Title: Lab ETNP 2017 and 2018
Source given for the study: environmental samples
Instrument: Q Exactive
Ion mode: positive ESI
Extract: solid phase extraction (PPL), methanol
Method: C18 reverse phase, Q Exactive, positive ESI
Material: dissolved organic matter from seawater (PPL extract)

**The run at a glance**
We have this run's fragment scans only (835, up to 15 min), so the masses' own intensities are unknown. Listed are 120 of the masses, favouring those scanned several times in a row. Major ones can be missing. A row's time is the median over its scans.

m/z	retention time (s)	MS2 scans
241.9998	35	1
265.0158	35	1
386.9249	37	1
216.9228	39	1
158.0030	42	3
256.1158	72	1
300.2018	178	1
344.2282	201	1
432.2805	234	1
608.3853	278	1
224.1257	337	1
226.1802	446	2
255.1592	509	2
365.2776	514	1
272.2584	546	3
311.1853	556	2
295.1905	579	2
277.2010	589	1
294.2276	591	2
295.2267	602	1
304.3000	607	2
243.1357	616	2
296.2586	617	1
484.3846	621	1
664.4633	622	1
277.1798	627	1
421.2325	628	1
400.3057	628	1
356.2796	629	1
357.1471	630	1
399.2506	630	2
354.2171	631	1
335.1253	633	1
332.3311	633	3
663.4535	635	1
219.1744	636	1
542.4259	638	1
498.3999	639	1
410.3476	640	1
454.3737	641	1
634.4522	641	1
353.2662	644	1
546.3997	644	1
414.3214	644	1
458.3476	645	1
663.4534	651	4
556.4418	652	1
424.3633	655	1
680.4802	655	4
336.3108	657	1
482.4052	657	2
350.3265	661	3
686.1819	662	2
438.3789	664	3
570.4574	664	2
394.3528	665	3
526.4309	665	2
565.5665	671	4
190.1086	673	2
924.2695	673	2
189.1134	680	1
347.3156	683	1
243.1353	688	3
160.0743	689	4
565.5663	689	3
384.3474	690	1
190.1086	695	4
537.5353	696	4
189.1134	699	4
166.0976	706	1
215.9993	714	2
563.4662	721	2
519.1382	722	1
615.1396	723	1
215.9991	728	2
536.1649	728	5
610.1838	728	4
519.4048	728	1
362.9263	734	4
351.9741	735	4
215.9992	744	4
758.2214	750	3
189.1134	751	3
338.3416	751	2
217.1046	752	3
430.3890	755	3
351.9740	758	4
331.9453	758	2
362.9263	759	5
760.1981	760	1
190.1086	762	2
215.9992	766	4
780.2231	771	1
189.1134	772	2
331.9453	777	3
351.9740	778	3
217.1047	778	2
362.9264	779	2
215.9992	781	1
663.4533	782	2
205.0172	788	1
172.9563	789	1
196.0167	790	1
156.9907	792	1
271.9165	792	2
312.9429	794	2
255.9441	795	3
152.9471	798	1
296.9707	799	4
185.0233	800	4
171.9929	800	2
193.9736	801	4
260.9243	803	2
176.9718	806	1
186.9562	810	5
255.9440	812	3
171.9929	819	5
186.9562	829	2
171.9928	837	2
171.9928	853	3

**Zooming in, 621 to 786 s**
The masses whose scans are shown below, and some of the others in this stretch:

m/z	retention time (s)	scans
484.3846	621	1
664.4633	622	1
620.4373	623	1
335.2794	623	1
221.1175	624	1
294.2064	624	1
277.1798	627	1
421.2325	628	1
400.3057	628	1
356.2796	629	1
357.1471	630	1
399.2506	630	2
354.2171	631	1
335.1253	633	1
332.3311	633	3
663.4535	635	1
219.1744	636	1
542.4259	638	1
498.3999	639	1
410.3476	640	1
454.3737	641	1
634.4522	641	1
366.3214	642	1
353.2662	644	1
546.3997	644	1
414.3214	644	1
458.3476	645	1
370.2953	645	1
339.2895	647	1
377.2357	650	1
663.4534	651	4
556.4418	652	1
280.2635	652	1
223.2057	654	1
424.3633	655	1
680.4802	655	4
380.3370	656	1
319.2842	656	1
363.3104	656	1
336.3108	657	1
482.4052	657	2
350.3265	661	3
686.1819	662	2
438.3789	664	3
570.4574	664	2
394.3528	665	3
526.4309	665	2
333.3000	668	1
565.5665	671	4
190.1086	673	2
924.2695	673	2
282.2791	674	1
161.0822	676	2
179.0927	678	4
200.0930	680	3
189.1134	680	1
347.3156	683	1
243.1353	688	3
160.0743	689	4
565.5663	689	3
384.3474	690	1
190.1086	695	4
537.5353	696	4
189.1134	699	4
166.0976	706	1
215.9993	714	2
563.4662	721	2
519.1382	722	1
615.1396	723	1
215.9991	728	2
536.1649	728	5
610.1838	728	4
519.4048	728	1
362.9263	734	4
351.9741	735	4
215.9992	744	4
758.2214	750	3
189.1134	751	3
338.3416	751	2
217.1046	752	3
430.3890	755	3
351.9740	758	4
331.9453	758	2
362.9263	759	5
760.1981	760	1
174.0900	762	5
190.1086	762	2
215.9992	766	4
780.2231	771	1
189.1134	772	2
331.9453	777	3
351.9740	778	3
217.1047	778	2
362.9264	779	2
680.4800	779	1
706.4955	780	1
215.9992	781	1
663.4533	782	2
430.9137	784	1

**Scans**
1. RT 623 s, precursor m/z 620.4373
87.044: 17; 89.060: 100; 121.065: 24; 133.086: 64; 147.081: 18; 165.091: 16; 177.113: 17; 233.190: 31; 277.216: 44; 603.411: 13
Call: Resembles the [M+NH4]+ spectrum of Nonoxynol-9 (CCCCCCCCCc1ccc(OCCOCCOCCOCCOCCOCCOCCOCCOCCO)cc1, m/z 634.4525); the precursor differs by -CH2. Likely C32H58O10, observed as [M+NH4]+. Reads as one CH2 fewer (demethylated form or lower homolog). The formula is firmer than the structure.
Fragment ions: 87.044 C4H7O2+; 89.060 C4H9O2+; 121.065 C8H9O+; 133.086 C6H13O3+; 147.081 C10H11O+; 165.091 C10H13O2+; 177.113 C8H17O4+; 233.190 C16H25O+; 277.216 C18H29O2+; 603.411 C32H59O10+ (NH3 lost)

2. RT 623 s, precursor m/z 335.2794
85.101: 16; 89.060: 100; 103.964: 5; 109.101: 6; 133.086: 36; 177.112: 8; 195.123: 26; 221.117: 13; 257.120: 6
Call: Likely formula C18H38O5 ([M+H]+, ion C18H39O5+). Confidence 0.96. Class: Organooxygen compounds.
Fragment ions: 85.101 C6H13+; 109.101 C8H13+; 195.123 C8H19O5+ (C10H20 lost)

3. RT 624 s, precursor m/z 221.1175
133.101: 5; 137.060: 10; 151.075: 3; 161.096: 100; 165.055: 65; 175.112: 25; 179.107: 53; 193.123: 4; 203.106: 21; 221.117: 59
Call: Composition C13H17O3+; not identified further. Confidence 1.00.
Fragment ions: 133.101 C10H13+ (C3H4O3 lost); 137.060 C8H9O2+ (C5H8O lost); 161.096 C11H13O+ (C2H4O2 lost); 165.055 C9H9O3+ (C4H8 lost); 175.112 C12H15O+ (CH2O2 lost); 179.107 C11H15O2+ (C2H2O lost); 203.106 C13H15O2+ (H2O lost); 221.117 C13H17O3+ (precursor)

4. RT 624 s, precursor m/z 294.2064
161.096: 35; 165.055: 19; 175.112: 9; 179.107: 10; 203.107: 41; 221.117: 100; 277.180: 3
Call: Composition C17H28NO3+; not identified further. Confidence 1.00. Class: Benzene and substituted derivatives.
Fragment ions: 161.096 C11H13O+ (C6H15NO2 lost); 165.055 C9H9O3+ (C8H19N lost); 175.112 C12H15O+ (C5H13NO2 lost); 179.107 C11H15O2+ (C6H13NO lost); 221.117 C13H17O3+ (C4H11N lost)

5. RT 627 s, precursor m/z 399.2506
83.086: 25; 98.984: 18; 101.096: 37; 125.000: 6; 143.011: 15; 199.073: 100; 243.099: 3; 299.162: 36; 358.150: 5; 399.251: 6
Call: Level 2: Tri(butoxyethyl)phosphate | C18H39O7P | [M+H]+ | CCCCOCCOP(=O)(OCCOCCCC)OCCOCCCC. (Organic phosphoric acids and derivatives).
Fragment ions: 83.086 C6H11+; 98.984 H4O4P+; 101.096 C6H13O+ from *CCOCCCC; 125.000 C2H6O4P+; 143.011 C2H8O5P+; 199.073 C6H16O5P+; 243.099 C8H20O6P+ (C10H20O lost); 299.162 C12H28O6P+ from *OP(=O)(OCCOCCCC)OCCOCCCC; 399.251 C18H40O7P+ (precursor)

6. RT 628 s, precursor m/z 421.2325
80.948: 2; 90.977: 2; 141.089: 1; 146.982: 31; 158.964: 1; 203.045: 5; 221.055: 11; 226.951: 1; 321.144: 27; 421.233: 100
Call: Elutes with scan 5, and the two masses fit one molecule, C18H39O7P, as [M+H]+ there and [M+Na]+ here. The ion is then C18H39NaO7P+.
Fragment ions: 146.982 C2H5NaO4P+; 203.045 C6H13NaO4P+; 221.055 C6H15NaO5P+; 321.144 C12H27NaO6P+ (C6H12O lost); 421.233 C18H39NaO7P+ (precursor)
Ranked candidates for C18H39O7P [M+Na]+: Tri(butoxyethyl)phosphate, CCCCOCCOP(=O)(OCCOCCCC)OCCOCCCC (17%); other (83%)

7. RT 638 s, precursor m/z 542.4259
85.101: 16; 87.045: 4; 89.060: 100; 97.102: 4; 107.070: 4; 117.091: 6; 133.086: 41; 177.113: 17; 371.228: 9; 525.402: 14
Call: Likely formula C27H56O9 ([M+NH4]+, ion C27H60NO9+). Confidence 0.96. Class: Organooxygen compounds.
Fragment ions: 85.101 C6H13+; 87.045 C4H7O2+; 89.060 C4H9O2+; 97.102 C7H13+; 117.091 C6H13O2+; 133.086 C6H13O3+; 177.113 C8H17O4+; 371.228 C16H35O9+ (C11H25N lost)
Ranked candidates for C27H56O9 [M+NH4]+: CCCCCCCCCCCOCCOCCOCCOCCOCCOCCOCCOCCO (18%); CCCCCCCCCC(C)OCCOCCOCCOCCOCCOCCOCCOCCO (in silico) (10%); CCCCCCCCC(CC)OCCOCCOCCOCCOCCOCCOCCOCCO (in silico) (4%); other (68%)

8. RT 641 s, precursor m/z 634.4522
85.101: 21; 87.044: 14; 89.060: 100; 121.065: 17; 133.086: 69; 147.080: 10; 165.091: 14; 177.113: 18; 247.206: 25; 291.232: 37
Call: C33H60O10, seen as [M+NH4]+. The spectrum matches Nonoxynol-9, CCCCCCCCCc1ccc(OCCOCCOCCOCCOCCOCCOCCOCCOCCO)cc1 (MSI level 2).
Fragment ions: 85.101 C6H13+ from *CCCCCC; 87.044 C4H7O2+; 89.060 C4H9O2+ from *CCOCCO; 121.065 C8H9O+; 133.086 C6H13O3+ from *CCOCCOCCO; 147.080 C10H11O+; 165.091 C10H13O2+; 177.113 C8H17O4+ from *CCOCCOCCOCCO; 247.206 C17H27O+ from *CCOc1ccc(CCCCCCCCC)cc1; 291.232 C19H31O2+ from *CCOCCOc1ccc(CCCCCCCCC)cc1

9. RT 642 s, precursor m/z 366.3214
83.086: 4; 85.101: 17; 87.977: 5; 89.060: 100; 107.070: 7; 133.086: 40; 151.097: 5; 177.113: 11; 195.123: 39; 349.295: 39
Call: Likely formula C19H40O5 ([M+NH4]+, ion C19H44NO5+). Confidence 0.98. Class: Organooxygen compounds.
Fragment ions: 85.101 C6H13+; 107.070 C4H11O3+; 151.097 C6H15O4+; 195.123 C8H19O5+ (C11H25N lost); 349.295 C19H41O5+ (NH3 lost)
Ranked candidates for C19H40O5 [M+NH4]+: 2-[2-[2-(2-undecoxyethoxy)ethoxy]ethoxy]ethanol, CCCCCCCCCCCOCCOCCOCCOCCO (49%); other (51%)

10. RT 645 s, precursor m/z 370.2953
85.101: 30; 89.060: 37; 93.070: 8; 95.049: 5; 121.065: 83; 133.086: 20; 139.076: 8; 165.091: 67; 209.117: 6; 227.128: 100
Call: Likely formula C21H36O4 ([M+NH4]+, ion C21H40NO4+). Confidence 0.99. Class: Phenol ethers.
Fragment ions: 85.101 C6H13+; 93.070 C7H9+; 95.049 C6H7O+; 121.065 C8H9O+; 139.076 C8H11O2+; 165.091 C10H13O2+; 227.128 C12H19O4+ (C9H21N lost)
Ranked candidates for C21H36O4 [M+NH4]+: CCCCCCC(C)(C)c1ccc(OCCOCCOCCO)cc1 (29%); other (71%)

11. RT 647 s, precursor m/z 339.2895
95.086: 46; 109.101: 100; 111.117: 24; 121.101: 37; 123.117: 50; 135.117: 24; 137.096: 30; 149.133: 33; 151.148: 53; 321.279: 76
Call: Level 3: related to FA 18:2, with +C3H6O (+58.0419 Da). Likely C21H38O3, observed as [M+H]+. The link is tentative.
Fragment ions: 95.086 C7H11+; 109.101 C8H13+; 111.117 C8H15+; 121.101 C9H13+; 123.117 C9H15+; 135.117 C10H15+; 137.096 C9H13O+; 149.133 C11H17+ (C10H22O3 lost); 151.148 C11H19+ (C10H20O3 lost); 321.279 C21H37O2+ (H2O lost)

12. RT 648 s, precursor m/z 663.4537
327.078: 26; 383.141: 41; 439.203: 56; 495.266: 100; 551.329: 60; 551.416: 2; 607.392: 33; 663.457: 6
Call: [M+H]+ of Tris(2,4-di-tert-butylphenyl)phosphate (C42H63O4P); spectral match. CC(C)(C)c1ccc(OP(=O)(Oc2ccc(C(C)(C)C)cc2C(C)(C)C)Oc2ccc(C(C)(C)C)cc2C(C)(C)C)c(C(C)(C)C)c1. Class: Organic acids and derivatives / Organic phosphoric acids and derivatives.
Fragment ions: 383.141 C22H24O4P+; 439.203 C26H32O4P+; 495.266 C30H40O4P+ (C12H24 lost); 551.329 C34H48O4P+ (C8H16 lost); 607.392 C38H56O4P+ (C4H8 lost); 663.457 C42H64O4P+ (precursor)

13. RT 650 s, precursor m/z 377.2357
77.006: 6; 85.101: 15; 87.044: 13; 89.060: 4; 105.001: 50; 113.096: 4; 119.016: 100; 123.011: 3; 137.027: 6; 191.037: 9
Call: Likely formula C19H36O5S ([M+H]+, ion C19H37O5S+). Confidence 0.92.
Fragment ions: 77.006 C2H5OS+; 85.101 C6H13+; 87.044 C4H7O2+; 105.001 C3H5O2S+; 119.016 C4H7O2S+; 137.027 C4H9O3S+; 191.037 C7H11O4S+ (C12H26O lost)

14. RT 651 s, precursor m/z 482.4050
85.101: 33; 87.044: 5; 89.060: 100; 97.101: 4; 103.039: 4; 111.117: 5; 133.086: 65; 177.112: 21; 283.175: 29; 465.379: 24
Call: Likely formula C25H52O7 ([M+NH4]+, ion C25H56NO7+). Confidence 0.97.
Fragment ions: 85.101 C6H13+; 87.044 C4H7O2+; 97.101 C7H13+; 103.039 C4H7O3+; 111.117 C8H15+; 283.175 C12H27O7+ (C13H29N lost); 465.379 C25H53O7+ (NH3 lost)

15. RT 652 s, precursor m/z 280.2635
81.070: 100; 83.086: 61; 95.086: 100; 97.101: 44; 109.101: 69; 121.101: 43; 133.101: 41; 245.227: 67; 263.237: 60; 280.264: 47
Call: Composition C18H34NO+; not identified further. Confidence 0.99.
Fragment ions: 81.070 C6H9+ (C12H25NO lost); 83.086 C6H11+ (C12H23NO lost); 95.086 C7H11+ (C11H23NO lost); 97.101 C7H13+ (C11H21NO lost); 109.101 C8H13+ (C10H21NO lost); 121.101 C9H13+ (C9H21NO lost); 133.101 C10H13+; 245.227 C18H29+ (H2O + NH3 lost); 263.237 C18H31O+ (NH3 lost); 280.264 C18H34NO+ (precursor)

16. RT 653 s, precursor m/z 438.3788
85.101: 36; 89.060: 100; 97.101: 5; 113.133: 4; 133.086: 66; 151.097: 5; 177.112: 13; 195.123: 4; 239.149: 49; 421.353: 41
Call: Likely formula C23H48O6 ([M+NH4]+, ion C23H52NO6+). Confidence 0.99. Class: Organooxygen compounds.
Fragment ions: 85.101 C6H13+; 97.101 C7H13+; 113.133 C8H17+; 151.097 C6H15O4+; 195.123 C8H19O5+; 239.149 C10H23O6+ (C13H29N lost); 421.353 C23H49O6+ (NH3 lost)

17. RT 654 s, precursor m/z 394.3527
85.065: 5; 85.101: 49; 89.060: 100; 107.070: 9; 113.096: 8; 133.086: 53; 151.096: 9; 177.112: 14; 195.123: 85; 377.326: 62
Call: Likely formula C21H44O5 ([M+NH4]+, ion C21H48NO5+). Confidence 0.98.
Fragment ions: 85.065 C5H9O+; 85.101 C6H13+; 107.070 C4H11O3+; 113.096 C7H13O+; 151.096 C6H15O4+; 195.123 C8H19O5+ (C13H29N lost); 377.326 C21H45O5+ (NH3 lost)
Ranked candidates for C21H44O5 [M+NH4]+: 2-[2-[2-(2-tridecoxyethoxy)ethoxy]ethoxy]ethanol, CCCCCCCCCCCCCOCCOCCOCCOCCO (39%); 2-[2-[2-[2-(11-methyldodecoxy)ethoxy]ethoxy]ethoxy]ethanol, CC(C)CCCCCCCCCCOCCOCCOCCOCCO (11%); CCCCCCCCCC(C)CCOCCOCCOCCOCCO (in silico) (3%); other (47%)

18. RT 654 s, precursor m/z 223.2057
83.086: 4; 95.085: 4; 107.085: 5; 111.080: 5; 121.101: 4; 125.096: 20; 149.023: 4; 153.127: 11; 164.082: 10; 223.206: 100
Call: Likely formula C15H26O ([M+H]+, ion C15H27O+). Confidence 0.91.
Fragment ions: 83.086 C6H11+ (C9H16O lost); 95.085 C7H11+ (C8H16O lost); 107.085 C8H11+ (C7H16O lost); 111.080 C7H11O+ (C8H16 lost); 121.101 C9H13+ (C6H14O lost); 125.096 C8H13O+ (C7H14 lost); 153.127 C10H17O+ (C5H10 lost); 223.206 C15H27O+ (precursor)

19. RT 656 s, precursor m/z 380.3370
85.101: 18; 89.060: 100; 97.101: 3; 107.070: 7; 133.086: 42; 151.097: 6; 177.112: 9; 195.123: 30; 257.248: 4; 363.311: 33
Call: [M+NH4]+ of C20H42O5; probably 3,6,9,12-Tetraoxatetracosan-1-ol, CCCCCCCCCCCCOCCOCCOCCOCCO or a near isomer. Confidence 0.83. Class: Organooxygen compounds.
Fragment ions: 85.101 C6H13+; 107.070 C4H11O3+; 151.097 C6H15O4+; 195.123 C8H19O5+ (C12H27N lost); 363.311 C20H43O5+ (NH3 lost)

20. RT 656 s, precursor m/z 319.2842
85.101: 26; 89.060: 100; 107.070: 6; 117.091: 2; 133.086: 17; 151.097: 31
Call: [M+H]+ of C18H38O4. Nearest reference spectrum Triethylene Glycol Monododecyl Ether, CCCCCCCCCCCCOCCOCCOCCO; the fit is partial, so an isomer is as likely. Branching and double-bond position are not determined by this spectrum.
Fragment ions: 85.101 C6H13+; 107.070 C4H11O3+; 151.097 C6H15O4+ (C12H24 lost)

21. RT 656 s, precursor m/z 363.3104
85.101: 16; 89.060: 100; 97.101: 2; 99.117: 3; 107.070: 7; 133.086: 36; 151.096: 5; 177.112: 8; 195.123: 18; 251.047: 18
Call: Comes out with scan 19, and the two masses fit one molecule, C20H42O5, as [M+NH4]+ there and [M+H]+ here. The ion is then C20H43O5+.
Fragment ions: 85.101 C6H13+; 107.070 C4H11O3+; 151.096 C6H15O4+; 195.123 C8H19O5+ (C12H24 lost)

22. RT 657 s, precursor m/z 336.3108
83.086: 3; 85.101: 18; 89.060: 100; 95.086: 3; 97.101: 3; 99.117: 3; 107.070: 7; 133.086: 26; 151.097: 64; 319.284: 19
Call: Appears at about the same time as scan 20, and together they fit one molecule, C18H38O4, as [M+H]+ there and [M+NH4]+ here. [M+NH4]+ of C18H38O4; probably Triethylene Glycol Monododecyl Ether, CCCCCCCCCCCCOCCOCCOCCO or a near isomer. Confidence 0.72. Class: Organooxygen compounds.
Fragment ions: 85.101 C6H13+; 107.070 C4H11O3+; 151.097 C6H15O4+ (C12H27N lost); 319.284 C18H39O4+ (NH3 lost)

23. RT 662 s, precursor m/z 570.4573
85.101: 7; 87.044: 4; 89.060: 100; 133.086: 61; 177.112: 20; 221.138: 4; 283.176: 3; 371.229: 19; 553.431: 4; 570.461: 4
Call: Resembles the [M+NH4]+ spectrum of Polidocanol (CCCCCCCCCCCCOCCOCCOCCOCCOCCOCCOCCOCCOCCO, m/z 600.4681); the precursor differs by -CH2O. That gives C29H60O9 ([M+NH4]+). The formula is firmer than the structure.
Fragment ions: 85.101 C6H13+; 87.044 C4H7O2+; 89.060 C4H9O2+; 133.086 C6H13O3+; 177.112 C8H17O4+; 221.138 C10H21O5+; 283.176 C12H27O7+; 371.229 C16H35O9+ (C13H29N lost); 553.431 C29H61O9+ (NH3 lost); 570.461 C29H64NO9+ (precursor)

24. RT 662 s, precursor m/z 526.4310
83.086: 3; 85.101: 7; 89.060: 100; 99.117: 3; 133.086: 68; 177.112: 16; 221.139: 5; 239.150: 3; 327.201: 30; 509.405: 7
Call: Likely formula C27H56O8 ([M+NH4]+, ion C27H60NO8+). Confidence 0.98. Class: Organooxygen compounds.
Fragment ions: 85.101 C6H13+; 327.201 C14H31O8+ (C13H29N lost); 509.405 C27H57O8+ (NH3 lost)
Ranked candidates for C27H56O8 [M+NH4]+: CCCCCCCCCCCCCOCCOCCOCCOCCOCCOCCOCCO (19%); CCCCCCCCCCCC(C)OCCOCCOCCOCCOCCOCCOCCO (in silico) (10%); other (71%)

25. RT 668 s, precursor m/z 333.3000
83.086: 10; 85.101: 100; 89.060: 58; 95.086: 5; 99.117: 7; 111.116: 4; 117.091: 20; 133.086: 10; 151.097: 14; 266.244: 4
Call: Composition C19H41O4+; not identified further. Confidence 0.99.
Fragment ions: 83.086 C6H11+; 85.101 C6H13+; 95.086 C7H11+; 99.117 C7H15+; 111.116 C8H15+; 117.091 C6H13O2+; 151.097 C6H15O4+ (C13H26 lost)

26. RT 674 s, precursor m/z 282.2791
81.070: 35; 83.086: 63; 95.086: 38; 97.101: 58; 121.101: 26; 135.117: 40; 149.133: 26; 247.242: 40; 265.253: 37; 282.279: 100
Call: Composition C18H36NO+; not identified further. Confidence 1.00. Class: Fatty Acyls. May be an in-source fragment.
Fragment ions: 81.070 C6H9+; 83.086 C6H11+ (C12H25NO lost); 95.086 C7H11+ (C11H25NO lost); 97.101 C7H13+ (C11H23NO lost); 121.101 C9H13+; 135.117 C10H15+; 149.133 C11H17+; 247.242 C18H31+ (H2O + NH3 lost); 265.253 C18H33O+ (NH3 lost); 282.279 C18H36NO+ (precursor)

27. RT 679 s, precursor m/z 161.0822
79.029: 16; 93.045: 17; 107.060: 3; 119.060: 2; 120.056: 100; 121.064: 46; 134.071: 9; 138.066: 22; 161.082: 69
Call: Composition C8H9N4+; not identified further. Confidence 1.00.
Fragment ions: 79.029 C4H3N2+ (C4H6N2 lost); 93.045 C5H5N2+ (C3H4N2 lost); 120.056 C6H6N3+ (C2H3N lost); 121.064 C6H7N3+•; 134.071 C7H8N3+ (HCN lost); 161.082 C8H9N4+ (precursor)

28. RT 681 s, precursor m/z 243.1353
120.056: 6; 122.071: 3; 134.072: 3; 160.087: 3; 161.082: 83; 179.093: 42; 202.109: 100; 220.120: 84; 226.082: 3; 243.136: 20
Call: Composition C12H15N6+; not identified further. Another ion of the same compound would help confirm this. Confidence 0.97.
Fragment ions: 120.056 C6H6N3+ (C6H9N3 lost); 161.082 C8H9N4+ (C4H6N2 lost); 202.109 C10H12N5+ (C2H3N lost); 243.136 C12H15N6+ (precursor)

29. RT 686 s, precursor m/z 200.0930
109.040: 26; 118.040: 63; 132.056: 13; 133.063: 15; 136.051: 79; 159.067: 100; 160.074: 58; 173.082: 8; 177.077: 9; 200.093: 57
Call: Composition C10H10N5+; not identified further. Confidence 0.93.
Fragment ions: 118.040 C6H4N3+ (C4H6N2 lost); 132.056 C7H6N3+ (C3H4N2 lost); 133.063 C7H7N3+•; 159.067 C8H7N4+ (C2H3N lost); 160.074 C8H8N4+•; 173.082 C9H9N4+ (HCN lost); 200.093 C10H10N5+ (precursor)

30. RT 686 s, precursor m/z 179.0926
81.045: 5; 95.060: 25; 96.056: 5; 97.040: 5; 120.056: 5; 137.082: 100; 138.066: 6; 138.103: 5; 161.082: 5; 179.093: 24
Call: Composition C8H11N4O+; not identified further. Confidence 0.96.
Fragment ions: 81.045 C4H5N2+ (C4H6N2O lost); 95.060 C5H7N2+ (C3H4N2O lost); 96.056 C4H6N3+ (C4H5NO lost); 97.040 C4H5N2O+ (C4H6N2 lost); 120.056 C6H6N3+ (C2H5NO lost); 137.082 C6H9N4+ (C2H2O lost); 138.066 C6H8N3O+ (C2H3N lost); 161.082 C8H9N4+ (H2O lost); 179.093 C8H11N4O+ (precursor)

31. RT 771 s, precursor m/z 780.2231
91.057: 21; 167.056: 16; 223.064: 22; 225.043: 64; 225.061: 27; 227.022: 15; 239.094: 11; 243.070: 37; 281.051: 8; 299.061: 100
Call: Likely siloxane background ion. Confidence 0.95.

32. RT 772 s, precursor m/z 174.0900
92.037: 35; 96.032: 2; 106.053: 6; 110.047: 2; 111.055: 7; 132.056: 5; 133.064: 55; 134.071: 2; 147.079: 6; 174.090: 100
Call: Losses from the precursor: HCN to 147.079. Low-mass fragments fit 132.056 C7H6N3+.

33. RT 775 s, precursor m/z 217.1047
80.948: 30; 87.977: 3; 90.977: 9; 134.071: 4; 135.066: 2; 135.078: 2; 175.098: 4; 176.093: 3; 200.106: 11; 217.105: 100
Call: Low-mass fragments fit 135.066 C6H7N4+, 134.071 C7H8N3+.

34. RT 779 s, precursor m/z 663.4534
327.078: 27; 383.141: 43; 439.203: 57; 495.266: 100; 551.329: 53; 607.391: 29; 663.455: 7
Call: [M+H]+ of Tris(2,4-di-tert-butylphenyl)phosphate (C42H63O4P); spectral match. CC(C)(C)c1ccc(OP(=O)(Oc2ccc(C(C)(C)C)cc2C(C)(C)C)Oc2ccc(C(C)(C)C)cc2C(C)(C)C)c(C(C)(C)C)c1.
Fragment ions: 383.141 C22H24O4P+; 439.203 C26H32O4P+; 495.266 C30H40O4P+ (C12H24 lost); 551.329 C34H48O4P+ (C8H16 lost); 607.391 C38H56O4P+ (C4H8 lost); 663.455 C42H64O4P+ (precursor)

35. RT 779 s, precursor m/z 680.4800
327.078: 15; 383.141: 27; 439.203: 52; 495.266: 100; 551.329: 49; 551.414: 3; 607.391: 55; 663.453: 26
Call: Appears at about the same time as scan 34, and together they fit one molecule, C42H63O4P, as [M+H]+ there and [M+NH4]+ here. [M+NH4]+ of C42H63O4P, probably Tris(2,4-di-tert-butylphenyl)phosphate, CC(C)(C)c1ccc(OP(=O)(Oc2ccc(C(C)(C)C)cc2C(C)(C)C)Oc2ccc(C(C)(C)C)cc2C(C)(C)C)c(C(C)(C)C)c1. Confidence 0.84. Class: Organic phosphoric acids and derivatives.
Fragment ions: 327.078 C18H16O4P+; 383.141 C22H24O4P+; 439.203 C26H32O4P+; 495.266 C30H40O4P+ (C12H27N lost); 551.329 C34H48O4P+ (C8H19N lost); 607.391 C38H56O4P+ (C4H11N lost); 663.453 C42H64O4P+ (NH3 lost)
Ranked candidates for C42H63O4P [M+NH4]+: Tris(2,4-di-tert-butylphenyl)phosphate, CC(C)(C)c1ccc(OP(=O)(Oc2ccc(C(C)(C)C)cc2C(C)(C)C)Oc2ccc(C(C)(C)C)cc2C(C)(C)C)c(C(C)(C)C)c1 (84%); other (16%)

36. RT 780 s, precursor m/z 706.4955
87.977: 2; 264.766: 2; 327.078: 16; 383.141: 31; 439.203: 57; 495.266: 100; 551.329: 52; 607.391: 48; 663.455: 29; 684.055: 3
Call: Ranked ion formulas (unconfirmed): C44H69NO4P+, score 0.21.

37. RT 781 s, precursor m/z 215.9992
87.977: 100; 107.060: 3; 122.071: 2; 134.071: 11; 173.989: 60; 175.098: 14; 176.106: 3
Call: Likely inorganic or metal-containing ion. This scan alone may not settle the call. Confidence 0.78.

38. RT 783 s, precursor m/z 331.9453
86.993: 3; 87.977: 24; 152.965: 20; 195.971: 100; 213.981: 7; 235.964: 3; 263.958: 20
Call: Likely inorganic or metal-containing ion. Confidence 0.80.

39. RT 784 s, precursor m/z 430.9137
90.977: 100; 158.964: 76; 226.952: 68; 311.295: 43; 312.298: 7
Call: Likely salt cluster ion. Confidence 0.84.

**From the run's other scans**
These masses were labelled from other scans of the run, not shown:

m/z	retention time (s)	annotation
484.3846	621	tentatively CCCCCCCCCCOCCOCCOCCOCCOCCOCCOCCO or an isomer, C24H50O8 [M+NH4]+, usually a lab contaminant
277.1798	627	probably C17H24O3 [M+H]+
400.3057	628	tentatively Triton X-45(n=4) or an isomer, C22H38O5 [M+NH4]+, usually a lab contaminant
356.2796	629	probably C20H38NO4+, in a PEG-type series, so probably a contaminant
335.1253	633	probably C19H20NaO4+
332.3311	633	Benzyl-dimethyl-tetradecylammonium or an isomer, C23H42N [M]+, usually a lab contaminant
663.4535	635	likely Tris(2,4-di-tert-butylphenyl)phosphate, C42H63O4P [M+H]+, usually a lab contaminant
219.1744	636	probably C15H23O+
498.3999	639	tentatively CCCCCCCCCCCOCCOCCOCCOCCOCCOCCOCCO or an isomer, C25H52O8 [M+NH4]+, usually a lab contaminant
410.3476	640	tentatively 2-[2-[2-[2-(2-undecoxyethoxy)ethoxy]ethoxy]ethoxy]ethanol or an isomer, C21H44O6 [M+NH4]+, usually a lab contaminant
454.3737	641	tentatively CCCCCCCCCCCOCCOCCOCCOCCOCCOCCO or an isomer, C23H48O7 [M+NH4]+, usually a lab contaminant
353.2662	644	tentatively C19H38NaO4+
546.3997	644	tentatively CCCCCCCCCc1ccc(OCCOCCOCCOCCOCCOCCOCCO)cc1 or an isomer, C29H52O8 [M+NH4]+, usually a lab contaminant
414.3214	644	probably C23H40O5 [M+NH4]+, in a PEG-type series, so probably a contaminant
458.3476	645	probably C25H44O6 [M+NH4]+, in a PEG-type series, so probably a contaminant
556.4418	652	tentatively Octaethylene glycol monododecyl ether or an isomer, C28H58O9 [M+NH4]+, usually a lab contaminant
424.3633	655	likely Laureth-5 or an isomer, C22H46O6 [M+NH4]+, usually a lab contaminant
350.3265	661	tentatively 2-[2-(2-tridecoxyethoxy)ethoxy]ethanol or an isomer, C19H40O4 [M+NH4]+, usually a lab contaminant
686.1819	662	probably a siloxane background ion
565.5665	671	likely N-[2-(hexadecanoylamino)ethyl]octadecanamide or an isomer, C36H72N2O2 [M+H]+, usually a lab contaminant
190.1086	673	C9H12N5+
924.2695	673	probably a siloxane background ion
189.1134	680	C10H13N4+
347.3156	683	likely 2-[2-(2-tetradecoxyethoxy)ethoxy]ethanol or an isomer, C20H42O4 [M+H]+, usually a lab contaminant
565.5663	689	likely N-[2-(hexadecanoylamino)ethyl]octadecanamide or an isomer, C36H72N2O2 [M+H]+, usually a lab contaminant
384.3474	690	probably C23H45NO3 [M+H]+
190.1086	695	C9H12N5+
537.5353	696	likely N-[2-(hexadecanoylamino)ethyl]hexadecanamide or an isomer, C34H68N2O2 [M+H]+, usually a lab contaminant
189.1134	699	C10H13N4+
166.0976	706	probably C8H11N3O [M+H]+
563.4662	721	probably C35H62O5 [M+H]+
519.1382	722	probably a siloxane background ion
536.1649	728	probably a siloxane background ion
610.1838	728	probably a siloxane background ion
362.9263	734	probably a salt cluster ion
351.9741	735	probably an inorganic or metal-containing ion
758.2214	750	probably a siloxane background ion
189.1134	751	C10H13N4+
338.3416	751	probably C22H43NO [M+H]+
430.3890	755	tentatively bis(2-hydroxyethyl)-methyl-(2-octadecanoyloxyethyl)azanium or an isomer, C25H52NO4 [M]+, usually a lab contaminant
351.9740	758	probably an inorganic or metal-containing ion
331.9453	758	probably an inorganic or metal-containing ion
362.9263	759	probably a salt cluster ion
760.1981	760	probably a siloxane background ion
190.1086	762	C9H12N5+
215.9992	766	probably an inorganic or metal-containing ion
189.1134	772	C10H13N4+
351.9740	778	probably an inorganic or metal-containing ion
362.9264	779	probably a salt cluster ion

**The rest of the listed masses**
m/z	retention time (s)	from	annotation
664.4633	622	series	likely a PEG-type polymer or detergent, in a series with steps of C2H4O
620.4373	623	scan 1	probably C32H58O10 [M+NH4]+, in a PEG-type series, so probably a contaminant
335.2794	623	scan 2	probably C18H38O5 [M+H]+
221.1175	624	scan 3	C13H17O3+
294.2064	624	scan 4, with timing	probably [M+NH4]+ of the molecule that gives 277.1798 (C17H24O3)
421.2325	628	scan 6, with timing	probably [M+Na]+ of the molecule that gives 399.2506 (putatively Tri(butoxyethyl)phosphate), usually a lab contaminant
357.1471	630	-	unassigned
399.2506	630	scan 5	putatively Tri(butoxyethyl)phosphate, C18H39O7P [M+H]+, usually a lab contaminant
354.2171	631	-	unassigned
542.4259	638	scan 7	probably C27H56O9 [M+NH4]+, in a PEG-type series, so probably a contaminant
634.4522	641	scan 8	putatively Nonoxynol-9, C33H60O10 [M+NH4]+, usually a lab contaminant
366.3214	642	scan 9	probably C19H40O5 [M+NH4]+, in a PEG-type series, so probably a contaminant
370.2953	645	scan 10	probably C21H36O4 [M+NH4]+, in a PEG-type series, so probably a contaminant
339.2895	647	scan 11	probably C21H38O3 [M+H]+
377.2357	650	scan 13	probably C19H36O5S [M+H]+
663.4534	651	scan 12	putatively Tris(2,4-di-tert-butylphenyl)phosphate, C42H63O4P [M+H]+, usually a lab contaminant
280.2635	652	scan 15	C18H34NO+
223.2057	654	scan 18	probably C15H26O [M+H]+
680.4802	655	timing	probably [M+NH4]+ of the molecule that gives 663.4534 (putatively Tris(2,4-di-tert-butylphenyl)phosphate), usually a lab contaminant
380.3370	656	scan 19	likely 3,6,9,12-Tetraoxatetracosan-1-ol or an isomer, C20H42O5 [M+NH4]+, usually a lab contaminant
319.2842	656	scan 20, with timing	probably [M+H]+ of the molecule that gives 336.3108 (likely Triethylene Glycol Monododecyl Ether or an isomer), usually a lab contaminant
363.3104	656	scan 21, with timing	probably [M+H]+ of the molecule that gives 380.3370 (likely 3,6,9,12-Tetraoxatetracosan-1-ol or an isomer), usually a lab contaminant
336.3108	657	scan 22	likely Triethylene Glycol Monododecyl Ether or an isomer, C18H38O4 [M+NH4]+, usually a lab contaminant
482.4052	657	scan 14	probably C25H52O7 [M+NH4]+, in a PEG-type series, so probably a contaminant
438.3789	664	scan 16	probably C23H48O6 [M+NH4]+, in a PEG-type series, so probably a contaminant
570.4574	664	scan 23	probably C29H60O9 [M+NH4]+, in a PEG-type series, so probably a contaminant
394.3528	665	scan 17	probably C21H44O5 [M+NH4]+, in a PEG-type series, so probably a contaminant
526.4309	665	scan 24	probably C27H56O8 [M+NH4]+, in a PEG-type series, so probably a contaminant
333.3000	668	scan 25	C19H41O4+
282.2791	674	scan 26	C18H36NO+
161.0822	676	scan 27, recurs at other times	C8H9N4+ (perhaps background, or a peak's tail)
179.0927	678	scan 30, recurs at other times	C8H11N4O+ (perhaps background, or a peak's tail)
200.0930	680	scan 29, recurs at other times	C10H10N5+ (perhaps background, or a peak's tail)
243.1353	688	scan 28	probably C12H15N6+
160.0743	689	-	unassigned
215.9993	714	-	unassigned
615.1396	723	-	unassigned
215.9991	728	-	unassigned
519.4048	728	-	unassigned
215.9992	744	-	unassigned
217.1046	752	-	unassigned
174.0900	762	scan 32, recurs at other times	unassigned (perhaps background, or a peak's tail)
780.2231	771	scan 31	probably a siloxane background ion
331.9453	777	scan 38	probably an inorganic or metal-containing ion
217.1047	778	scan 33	unassigned
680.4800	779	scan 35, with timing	probably [M+NH4]+ of the molecule that gives 663.4533 (putatively Tris(2,4-di-tert-butylphenyl)phosphate), usually a lab contaminant
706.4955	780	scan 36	unassigned
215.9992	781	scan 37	probably an inorganic or metal-containing ion
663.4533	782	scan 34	putatively Tris(2,4-di-tert-butylphenyl)phosphate, C42H63O4P [M+H]+, usually a lab contaminant
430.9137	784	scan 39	probably a salt cluster ion

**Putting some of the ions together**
- At 627 s, 2 masses probably come from one molecule, C17H24O3: 277.1798 [M+H]+ and 294.2064 [M+NH4]+.
- At 630 s, 2 masses probably come from one molecule, putatively Tri(butoxyethyl)phosphate (C18H39O7P), usually a lab contaminant: 399.2506 [M+H]+ and 421.2325 [M+Na]+.
- At 651 s, 2 masses probably come from one molecule, putatively Tris(2,4-di-tert-butylphenyl)phosphate (C42H63O4P), usually a lab contaminant: 663.4534 [M+H]+ and 680.4802 [M+NH4]+.
- At 656 s, 2 masses probably come from one molecule, likely 3,6,9,12-Tetraoxatetracosan-1-ol or an isomer (C20H42O5), usually a lab contaminant: 380.3370 [M+NH4]+ and 363.3104 [M+H]+.
- At 657 s, 2 masses probably come from one molecule, likely Triethylene Glycol Monododecyl Ether or an isomer (C18H38O4), usually a lab contaminant: 336.3108 [M+NH4]+ and 319.2842 [M+H]+.
- At 782 s, 2 masses probably come from one molecule, putatively Tris(2,4-di-tert-butylphenyl)phosphate (C42H63O4P), usually a lab contaminant: 663.4533 [M+H]+ and 680.4800 [M+NH4]+.